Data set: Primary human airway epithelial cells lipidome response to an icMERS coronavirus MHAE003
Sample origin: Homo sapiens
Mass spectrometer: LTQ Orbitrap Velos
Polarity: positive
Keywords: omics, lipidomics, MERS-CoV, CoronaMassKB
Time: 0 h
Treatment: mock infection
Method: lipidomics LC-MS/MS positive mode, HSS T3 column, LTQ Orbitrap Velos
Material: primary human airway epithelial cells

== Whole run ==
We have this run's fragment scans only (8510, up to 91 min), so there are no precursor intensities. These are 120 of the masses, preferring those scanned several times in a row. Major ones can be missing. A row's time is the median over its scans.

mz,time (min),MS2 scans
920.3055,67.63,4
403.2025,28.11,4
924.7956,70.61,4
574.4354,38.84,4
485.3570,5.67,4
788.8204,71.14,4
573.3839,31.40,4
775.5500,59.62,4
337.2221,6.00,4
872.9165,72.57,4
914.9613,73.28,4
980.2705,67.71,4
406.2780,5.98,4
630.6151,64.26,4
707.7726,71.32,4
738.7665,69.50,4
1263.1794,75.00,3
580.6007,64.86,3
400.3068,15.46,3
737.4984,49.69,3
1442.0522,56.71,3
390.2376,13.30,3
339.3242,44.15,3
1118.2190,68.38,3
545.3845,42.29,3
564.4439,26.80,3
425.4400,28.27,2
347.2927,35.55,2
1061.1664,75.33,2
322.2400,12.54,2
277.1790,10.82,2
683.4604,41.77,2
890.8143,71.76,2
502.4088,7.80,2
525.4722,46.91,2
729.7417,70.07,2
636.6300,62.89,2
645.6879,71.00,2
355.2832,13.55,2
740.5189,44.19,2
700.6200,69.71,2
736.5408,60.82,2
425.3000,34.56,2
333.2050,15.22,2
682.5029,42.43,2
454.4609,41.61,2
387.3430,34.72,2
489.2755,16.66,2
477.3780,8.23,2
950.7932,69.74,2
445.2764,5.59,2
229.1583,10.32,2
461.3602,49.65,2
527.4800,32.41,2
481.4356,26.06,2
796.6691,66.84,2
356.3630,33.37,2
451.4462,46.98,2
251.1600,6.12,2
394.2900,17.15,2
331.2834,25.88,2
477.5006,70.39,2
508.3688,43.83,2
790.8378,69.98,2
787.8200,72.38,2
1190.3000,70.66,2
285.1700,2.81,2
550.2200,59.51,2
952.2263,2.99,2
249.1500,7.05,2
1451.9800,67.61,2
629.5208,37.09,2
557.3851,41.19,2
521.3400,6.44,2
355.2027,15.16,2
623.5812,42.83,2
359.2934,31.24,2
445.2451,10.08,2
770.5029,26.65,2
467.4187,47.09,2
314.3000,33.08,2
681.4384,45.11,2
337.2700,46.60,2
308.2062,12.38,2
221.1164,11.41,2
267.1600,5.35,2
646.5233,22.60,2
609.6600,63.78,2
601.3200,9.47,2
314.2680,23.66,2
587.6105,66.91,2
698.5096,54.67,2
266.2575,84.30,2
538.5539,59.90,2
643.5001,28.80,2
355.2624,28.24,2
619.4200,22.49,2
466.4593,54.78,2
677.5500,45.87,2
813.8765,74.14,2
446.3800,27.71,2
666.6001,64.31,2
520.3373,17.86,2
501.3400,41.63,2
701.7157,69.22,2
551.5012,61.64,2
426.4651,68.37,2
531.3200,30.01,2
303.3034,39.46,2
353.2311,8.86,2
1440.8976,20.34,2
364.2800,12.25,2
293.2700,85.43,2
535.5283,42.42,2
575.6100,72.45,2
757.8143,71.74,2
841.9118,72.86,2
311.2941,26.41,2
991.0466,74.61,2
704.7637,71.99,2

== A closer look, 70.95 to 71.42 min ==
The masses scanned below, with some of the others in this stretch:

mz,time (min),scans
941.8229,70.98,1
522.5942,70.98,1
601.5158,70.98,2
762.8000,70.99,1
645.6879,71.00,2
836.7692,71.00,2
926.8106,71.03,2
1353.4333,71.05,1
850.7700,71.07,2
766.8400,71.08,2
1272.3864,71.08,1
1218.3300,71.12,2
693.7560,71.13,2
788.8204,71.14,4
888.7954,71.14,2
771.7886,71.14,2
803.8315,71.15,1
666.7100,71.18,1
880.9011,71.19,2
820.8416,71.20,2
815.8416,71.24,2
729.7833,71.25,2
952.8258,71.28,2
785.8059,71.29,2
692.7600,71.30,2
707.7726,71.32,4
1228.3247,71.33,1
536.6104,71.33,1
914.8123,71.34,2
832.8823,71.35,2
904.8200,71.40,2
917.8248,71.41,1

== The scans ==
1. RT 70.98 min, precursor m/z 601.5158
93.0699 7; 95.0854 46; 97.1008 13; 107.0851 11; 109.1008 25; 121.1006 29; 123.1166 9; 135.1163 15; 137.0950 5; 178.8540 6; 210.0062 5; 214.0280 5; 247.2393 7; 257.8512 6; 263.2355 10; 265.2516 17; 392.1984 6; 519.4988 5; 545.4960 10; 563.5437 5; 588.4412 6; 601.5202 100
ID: Ion formula probably C39H69O4+.
Annotated peaks:
  m/z 601.5202 C39H69O4+ (precursor)
  m/z 265.2516 C18H33O+
  m/z 263.2355 C18H31O+
  m/z 137.0950 C9H13O+
  m/z 135.1163 C10H15+
  m/z 123.1166 C9H15+
  m/z 121.1006 C9H13+
  m/z 109.1008 C8H13+
  m/z 107.0851 C8H11+
  m/z 97.1008 C7H13+
  m/z 95.0854 C7H11+
  m/z 93.0699 C7H9+

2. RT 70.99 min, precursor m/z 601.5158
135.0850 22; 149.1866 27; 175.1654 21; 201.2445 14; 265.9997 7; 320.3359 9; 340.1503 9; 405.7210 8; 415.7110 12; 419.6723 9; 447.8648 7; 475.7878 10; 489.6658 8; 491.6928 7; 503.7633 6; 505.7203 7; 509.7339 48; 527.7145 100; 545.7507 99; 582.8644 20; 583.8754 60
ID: Ion formula probably C39H69O4+.

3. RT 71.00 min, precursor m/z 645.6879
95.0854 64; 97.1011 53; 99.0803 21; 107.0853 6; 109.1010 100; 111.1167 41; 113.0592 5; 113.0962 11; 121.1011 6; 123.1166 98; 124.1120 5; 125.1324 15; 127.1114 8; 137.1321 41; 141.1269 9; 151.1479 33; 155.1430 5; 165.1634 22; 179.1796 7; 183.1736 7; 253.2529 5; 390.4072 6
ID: Ion formula probably C45H89O+.
Annotated peaks:
  m/z 253.2529 C17H33O+
  m/z 183.1736 C12H23O+
  m/z 179.1796 C13H23+
  m/z 165.1634 C12H21+
  m/z 155.1430 C10H19O+
  m/z 151.1479 C11H19+
  m/z 141.1269 C9H17O+
  m/z 137.1321 C10H17+
  m/z 127.1114 C8H15O+
  m/z 125.1324 C9H17+
  m/z 123.1166 C9H15+
  m/z 121.1011 C9H13+
  m/z 113.0962 C7H13O+
  m/z 111.1167 C8H15+
  m/z 109.1010 C8H13+
  m/z 107.0853 C8H11+
  m/z 99.0803 C6H11O+
  m/z 97.1011 C7H13+
  m/z 95.0854 C7H11+

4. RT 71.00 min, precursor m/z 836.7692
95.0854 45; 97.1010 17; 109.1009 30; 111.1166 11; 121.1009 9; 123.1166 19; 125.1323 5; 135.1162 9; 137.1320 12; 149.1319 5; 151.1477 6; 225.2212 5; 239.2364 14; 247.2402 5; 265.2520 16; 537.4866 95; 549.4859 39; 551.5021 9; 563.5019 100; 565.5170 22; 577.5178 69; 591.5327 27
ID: Lipid: TG 49:1 (C52H98O6, [M+NH4]+).
Annotated peaks:
  m/z 591.5327 C38H71O4+
  m/z 577.5178 C37H69O4+
  m/z 565.5170 C36H69O4+
  m/z 563.5019 C36H67O4+
  m/z 551.5021 C35H67O4+
  m/z 549.4859 C35H65O4+
  m/z 537.4866 C34H65O4+
  m/z 265.2520 C18H33O+
  m/z 247.2402 C18H31+
  m/z 239.2364 C16H31O+
  m/z 225.2212 C15H29O+
  m/z 151.1477 C11H19+
  m/z 149.1319 C11H17+
  m/z 137.1320 C10H17+
  m/z 135.1162 C10H15+
  m/z 125.1323 C9H17+
  m/z 123.1166 C9H15+
  m/z 121.1009 C9H13+
  m/z 111.1166 C8H15+
  m/z 109.1009 C8H13+
  m/z 97.1010 C7H13+
  m/z 95.0854 C7H11+

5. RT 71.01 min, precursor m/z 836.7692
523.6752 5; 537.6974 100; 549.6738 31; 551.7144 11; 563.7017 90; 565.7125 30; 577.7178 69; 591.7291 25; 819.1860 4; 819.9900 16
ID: Ion formula C52H102NO6+; adduct and structure open. This scan alone may not settle the call.

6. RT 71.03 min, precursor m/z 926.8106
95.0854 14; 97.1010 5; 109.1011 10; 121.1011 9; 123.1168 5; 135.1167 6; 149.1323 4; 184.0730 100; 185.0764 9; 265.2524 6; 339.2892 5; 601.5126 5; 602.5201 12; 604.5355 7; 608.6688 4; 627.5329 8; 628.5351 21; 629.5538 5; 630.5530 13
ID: Low-mass fragments fit 135.1167 C10H15+, 123.1168 C9H15+, 121.1011 C9H13+, 109.1011 C8H13+, 97.1010 C7H13+, 95.0854 C7H11+.

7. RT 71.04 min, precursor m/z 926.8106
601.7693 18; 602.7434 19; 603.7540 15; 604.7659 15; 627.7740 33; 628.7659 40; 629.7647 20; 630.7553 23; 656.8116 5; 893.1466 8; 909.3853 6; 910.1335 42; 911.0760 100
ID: Ion formula probably C59H108NO6+.

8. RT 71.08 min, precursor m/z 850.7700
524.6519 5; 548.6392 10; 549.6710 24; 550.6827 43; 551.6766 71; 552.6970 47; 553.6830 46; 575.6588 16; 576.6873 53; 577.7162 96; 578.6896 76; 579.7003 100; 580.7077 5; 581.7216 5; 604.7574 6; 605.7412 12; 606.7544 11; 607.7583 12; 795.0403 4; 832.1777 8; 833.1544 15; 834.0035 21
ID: Ion formula probably C53H102NO6+. What was isolated is the M+2 isotope of that ion.

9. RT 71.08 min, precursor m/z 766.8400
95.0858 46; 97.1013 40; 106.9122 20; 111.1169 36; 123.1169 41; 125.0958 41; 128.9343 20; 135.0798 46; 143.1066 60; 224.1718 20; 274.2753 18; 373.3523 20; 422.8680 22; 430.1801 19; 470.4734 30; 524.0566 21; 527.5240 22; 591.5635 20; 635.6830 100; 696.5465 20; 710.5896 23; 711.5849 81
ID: Low-mass fragments fit 123.1169 C9H15+, 111.1169 C8H15+, 97.1013 C7H13+, 95.0858 C7H11+.

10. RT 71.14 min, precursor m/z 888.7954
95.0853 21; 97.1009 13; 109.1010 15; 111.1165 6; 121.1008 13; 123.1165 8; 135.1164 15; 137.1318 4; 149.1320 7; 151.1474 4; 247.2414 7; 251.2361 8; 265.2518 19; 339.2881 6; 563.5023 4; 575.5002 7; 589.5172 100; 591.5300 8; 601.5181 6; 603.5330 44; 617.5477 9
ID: triacylglycerol; TG 53:3; C56H102O6; [M+NH4]+.
Annotated peaks:
  m/z 617.5477 C40H73O4+
  m/z 603.5330 C39H71O4+
  m/z 601.5181 C39H69O4+
  m/z 591.5300 C38H71O4+
  m/z 589.5172 C38H69O4+
  m/z 575.5002 C37H67O4+
  m/z 563.5023 C36H67O4+
  m/z 339.2881 C21H39O3+
  m/z 265.2518 C18H33O+
  m/z 251.2361 C17H31O+
  m/z 247.2414 C18H31+
  m/z 151.1474 C11H19+
  m/z 149.1320 C11H17+
  m/z 137.1318 C10H17+
  m/z 135.1164 C10H15+
  m/z 123.1165 C9H15+
  m/z 121.1008 C9H13+
  m/z 111.1165 C8H15+
  m/z 109.1010 C8H13+
  m/z 97.1009 C7H13+
  m/z 95.0853 C7H11+

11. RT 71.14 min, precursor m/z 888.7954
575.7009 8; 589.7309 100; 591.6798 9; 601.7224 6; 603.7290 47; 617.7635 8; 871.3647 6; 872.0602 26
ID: Ion formula probably C56H106NO6+. This scan alone may not settle the call.

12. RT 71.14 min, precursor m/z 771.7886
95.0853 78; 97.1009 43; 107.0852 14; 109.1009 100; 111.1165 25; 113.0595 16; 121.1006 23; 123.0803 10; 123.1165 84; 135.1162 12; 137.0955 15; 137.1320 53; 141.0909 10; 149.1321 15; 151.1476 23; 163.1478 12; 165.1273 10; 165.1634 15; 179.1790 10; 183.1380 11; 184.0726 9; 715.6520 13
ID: Low-mass fragments fit 165.1634 C12H21+, 163.1478 C12H19+, 151.1476 C11H19+, 149.1321 C11H17+, 137.1320 C10H17+, 135.1162 C10H15+, 123.1165 C9H15+, 121.1006 C9H13+, 111.1165 C8H15+, 109.1009 C8H13+, 107.0852 C8H11+, 97.1009 C7H13+, 95.0853 C7H11+.

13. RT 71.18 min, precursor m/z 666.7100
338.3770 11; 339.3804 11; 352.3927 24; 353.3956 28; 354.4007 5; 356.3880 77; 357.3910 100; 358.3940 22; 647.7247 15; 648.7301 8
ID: Ion formula probably C44H92NO2+.

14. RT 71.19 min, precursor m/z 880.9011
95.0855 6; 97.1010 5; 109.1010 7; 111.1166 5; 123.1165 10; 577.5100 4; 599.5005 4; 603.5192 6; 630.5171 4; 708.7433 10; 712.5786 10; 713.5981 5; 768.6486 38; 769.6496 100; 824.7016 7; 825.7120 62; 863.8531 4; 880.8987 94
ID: Low-mass fragments fit 123.1165 C9H15+, 109.1010 C8H13+, 95.0855 C7H11+.

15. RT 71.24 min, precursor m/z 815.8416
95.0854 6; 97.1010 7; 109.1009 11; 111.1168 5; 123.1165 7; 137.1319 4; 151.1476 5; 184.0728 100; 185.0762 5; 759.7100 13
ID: Low-mass fragments fit 123.1165 C9H15+, 111.1168 C8H15+, 109.1009 C8H13+, 97.1010 C7H13+, 95.0854 C7H11+.

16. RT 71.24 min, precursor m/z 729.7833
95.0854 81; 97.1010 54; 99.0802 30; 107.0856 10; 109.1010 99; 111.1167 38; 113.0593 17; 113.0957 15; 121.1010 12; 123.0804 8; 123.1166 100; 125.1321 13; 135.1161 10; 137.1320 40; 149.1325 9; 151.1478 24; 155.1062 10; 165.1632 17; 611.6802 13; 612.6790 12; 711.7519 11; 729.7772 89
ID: Candidate ion formulas, none certain: C51H101O+ 0.56. Top candidate: [M+H]+ of C51H100O. If C51H101O+: fragment formulas: 165.1632 C12H21+, 151.1478 C11H19+, 149.1325 C11H17+, 137.1320 C10H17+, 135.1161 C10H15+, 125.1321 C9H17+, 123.1166 C9H15+, 121.1010 C9H13+, 113.0957 C7H13O+, 111.1167 C8H15+, 109.1010 C8H13+, 107.0856 C8H11+, 99.0802 C6H11O+, 97.1010 C7H13+, 95.0854 C7H11+.

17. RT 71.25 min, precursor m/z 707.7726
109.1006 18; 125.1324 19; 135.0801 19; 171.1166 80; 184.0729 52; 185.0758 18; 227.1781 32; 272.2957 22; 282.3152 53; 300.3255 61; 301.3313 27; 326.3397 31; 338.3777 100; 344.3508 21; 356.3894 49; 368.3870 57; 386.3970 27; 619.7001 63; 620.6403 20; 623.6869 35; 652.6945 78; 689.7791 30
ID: Low-mass fragments fit 171.1166 C13H15+, 125.1324 C9H17+, 109.1006 C8H13+.

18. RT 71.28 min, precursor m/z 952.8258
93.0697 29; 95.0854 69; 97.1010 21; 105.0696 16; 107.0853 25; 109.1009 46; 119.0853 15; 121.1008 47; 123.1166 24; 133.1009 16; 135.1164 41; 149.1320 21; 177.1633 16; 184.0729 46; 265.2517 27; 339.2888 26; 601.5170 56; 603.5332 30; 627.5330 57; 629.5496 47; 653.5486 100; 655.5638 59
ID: Level 3: TG 58:6 | C61H106O6 | [M+NH4]+.
Annotated peaks:
  m/z 655.5638 C43H75O4+
  m/z 653.5486 C43H73O4+
  m/z 629.5496 C41H73O4+
  m/z 627.5330 C41H71O4+
  m/z 603.5332 C39H71O4+
  m/z 601.5170 C39H69O4+
  m/z 339.2888 C21H39O3+
  m/z 265.2517 C18H33O+
  m/z 177.1633 C13H21+
  m/z 149.1320 C11H17+
  m/z 135.1164 C10H15+
  m/z 133.1009 C10H13+
  m/z 123.1166 C9H15+
  m/z 121.1008 C9H13+
  m/z 119.0853 C9H11+
  m/z 109.1009 C8H13+
  m/z 107.0853 C8H11+
  m/z 105.0696 C8H9+
  m/z 97.1010 C7H13+
  m/z 95.0854 C7H11+
  m/z 93.0697 C7H9+

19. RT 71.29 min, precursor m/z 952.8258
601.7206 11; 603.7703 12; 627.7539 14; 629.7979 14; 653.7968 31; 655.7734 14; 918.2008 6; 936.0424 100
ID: Ion formula probably C61H110NO6+.

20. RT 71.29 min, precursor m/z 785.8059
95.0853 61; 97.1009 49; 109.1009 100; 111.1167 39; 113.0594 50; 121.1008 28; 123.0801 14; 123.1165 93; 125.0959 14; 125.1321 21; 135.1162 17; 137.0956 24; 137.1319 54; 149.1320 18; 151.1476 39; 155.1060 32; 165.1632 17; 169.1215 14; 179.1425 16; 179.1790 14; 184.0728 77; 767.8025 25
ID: Low-mass fragments fit 165.1632 C12H21+, 151.1476 C11H19+, 149.1320 C11H17+, 137.1319 C10H17+, 135.1162 C10H15+, 125.1321 C9H17+, 123.1165 C9H15+, 121.1008 C9H13+, 111.1167 C8H15+, 109.1009 C8H13+, 97.1009 C7H13+, 95.0853 C7H11+.

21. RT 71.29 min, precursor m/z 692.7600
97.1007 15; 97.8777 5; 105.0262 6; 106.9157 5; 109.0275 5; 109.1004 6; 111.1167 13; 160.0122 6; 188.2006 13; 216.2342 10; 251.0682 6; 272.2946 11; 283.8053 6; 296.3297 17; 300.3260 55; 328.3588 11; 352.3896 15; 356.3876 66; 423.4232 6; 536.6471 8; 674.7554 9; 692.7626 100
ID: Reads as inorganic or metal-containing ion. This scan alone may not settle the call.

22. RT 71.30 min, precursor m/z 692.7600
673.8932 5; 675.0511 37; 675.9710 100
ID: Reads as inorganic or metal-containing ion. This scan alone may not settle the call.

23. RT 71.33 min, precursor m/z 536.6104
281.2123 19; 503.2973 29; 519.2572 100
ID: Ion formula probably C37H78N+.

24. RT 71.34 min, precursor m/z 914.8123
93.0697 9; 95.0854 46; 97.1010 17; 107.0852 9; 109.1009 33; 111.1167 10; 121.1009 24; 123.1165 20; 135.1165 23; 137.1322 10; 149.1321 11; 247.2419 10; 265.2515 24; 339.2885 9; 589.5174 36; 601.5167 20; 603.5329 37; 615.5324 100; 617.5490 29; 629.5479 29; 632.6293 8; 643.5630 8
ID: triacylglycerol; TG 55:4; C58H104O6; [M+NH4]+.
Annotated peaks:
  m/z 643.5630 C42H75O4+
  m/z 632.6293 C42H82NO2+
  m/z 629.5479 C41H73O4+
  m/z 617.5490 C40H73O4+
  m/z 615.5324 C40H71O4+
  m/z 603.5329 C39H71O4+
  m/z 601.5167 C39H69O4+
  m/z 589.5174 C38H69O4+
  m/z 339.2885 C21H39O3+
  m/z 265.2515 C18H33O+
  m/z 247.2419 C18H31+
  m/z 149.1321 C11H17+
  m/z 137.1322 C10H17+
  m/z 135.1165 C10H15+
  m/z 123.1165 C9H15+
  m/z 121.1009 C9H13+
  m/z 111.1167 C8H15+
  m/z 109.1009 C8H13+
  m/z 107.0852 C8H11+
  m/z 97.1010 C7H13+
  m/z 95.0854 C7H11+
  m/z 93.0697 C7H9+

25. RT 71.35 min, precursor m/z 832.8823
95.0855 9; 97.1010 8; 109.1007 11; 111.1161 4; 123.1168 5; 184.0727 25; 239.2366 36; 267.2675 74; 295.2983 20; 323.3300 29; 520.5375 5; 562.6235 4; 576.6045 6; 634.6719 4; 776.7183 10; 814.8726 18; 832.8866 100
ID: Neutral losses: H2O to 814.8726. Low-mass fragments fit 123.1168 C9H15+, 111.1161 C8H15+, 109.1007 C8H13+, 97.1010 C7H13+, 95.0855 C7H11+.

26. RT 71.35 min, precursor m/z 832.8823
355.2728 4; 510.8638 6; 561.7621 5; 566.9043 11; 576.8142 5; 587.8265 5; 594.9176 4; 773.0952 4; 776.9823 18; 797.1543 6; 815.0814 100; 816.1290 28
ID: Ion formula probably C56H114NO2+. This scan alone may not settle the call.

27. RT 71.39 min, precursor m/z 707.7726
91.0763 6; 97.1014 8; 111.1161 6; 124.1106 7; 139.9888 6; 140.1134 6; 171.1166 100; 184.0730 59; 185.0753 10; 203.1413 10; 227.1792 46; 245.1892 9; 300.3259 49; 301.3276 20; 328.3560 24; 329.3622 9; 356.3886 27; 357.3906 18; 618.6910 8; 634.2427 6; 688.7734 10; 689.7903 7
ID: Low-mass fragments fit 171.1166 C13H15+, 111.1161 C8H15+, 97.1014 C7H13+, 91.0763 C4H11O2+.

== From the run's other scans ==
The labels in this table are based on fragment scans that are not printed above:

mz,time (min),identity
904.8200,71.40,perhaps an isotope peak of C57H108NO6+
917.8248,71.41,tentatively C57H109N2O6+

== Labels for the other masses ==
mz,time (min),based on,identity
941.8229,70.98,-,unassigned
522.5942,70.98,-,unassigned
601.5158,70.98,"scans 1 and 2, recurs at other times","tentatively C39H69O4+ (perhaps background, or a peak's tail)"
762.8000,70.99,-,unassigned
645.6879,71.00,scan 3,tentatively C45H89O+
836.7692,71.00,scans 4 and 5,"TG 49:1, C52H98O6 [M+NH4]+"
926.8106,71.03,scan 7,tentatively C59H108NO6+
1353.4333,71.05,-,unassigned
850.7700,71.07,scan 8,perhaps an isotope peak of C53H102NO6+
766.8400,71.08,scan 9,unassigned
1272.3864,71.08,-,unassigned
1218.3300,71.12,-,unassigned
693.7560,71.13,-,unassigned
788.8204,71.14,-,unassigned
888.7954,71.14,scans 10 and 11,"TG 53:3, C56H102O6 [M+NH4]+"
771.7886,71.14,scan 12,unassigned
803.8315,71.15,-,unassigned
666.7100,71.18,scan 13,tentatively C44H92NO2+
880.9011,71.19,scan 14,unassigned
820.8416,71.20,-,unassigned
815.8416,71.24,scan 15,unassigned
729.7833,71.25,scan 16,unassigned
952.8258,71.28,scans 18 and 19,"TG 58:6, C61H106O6 [M+NH4]+"
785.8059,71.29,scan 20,unassigned
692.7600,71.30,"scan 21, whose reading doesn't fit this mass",unassigned
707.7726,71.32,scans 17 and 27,unassigned
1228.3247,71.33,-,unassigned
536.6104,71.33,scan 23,tentatively C37H78N+
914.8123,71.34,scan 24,"TG 55:4, C58H104O6 [M+NH4]+"
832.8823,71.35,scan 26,tentatively C56H114NO2+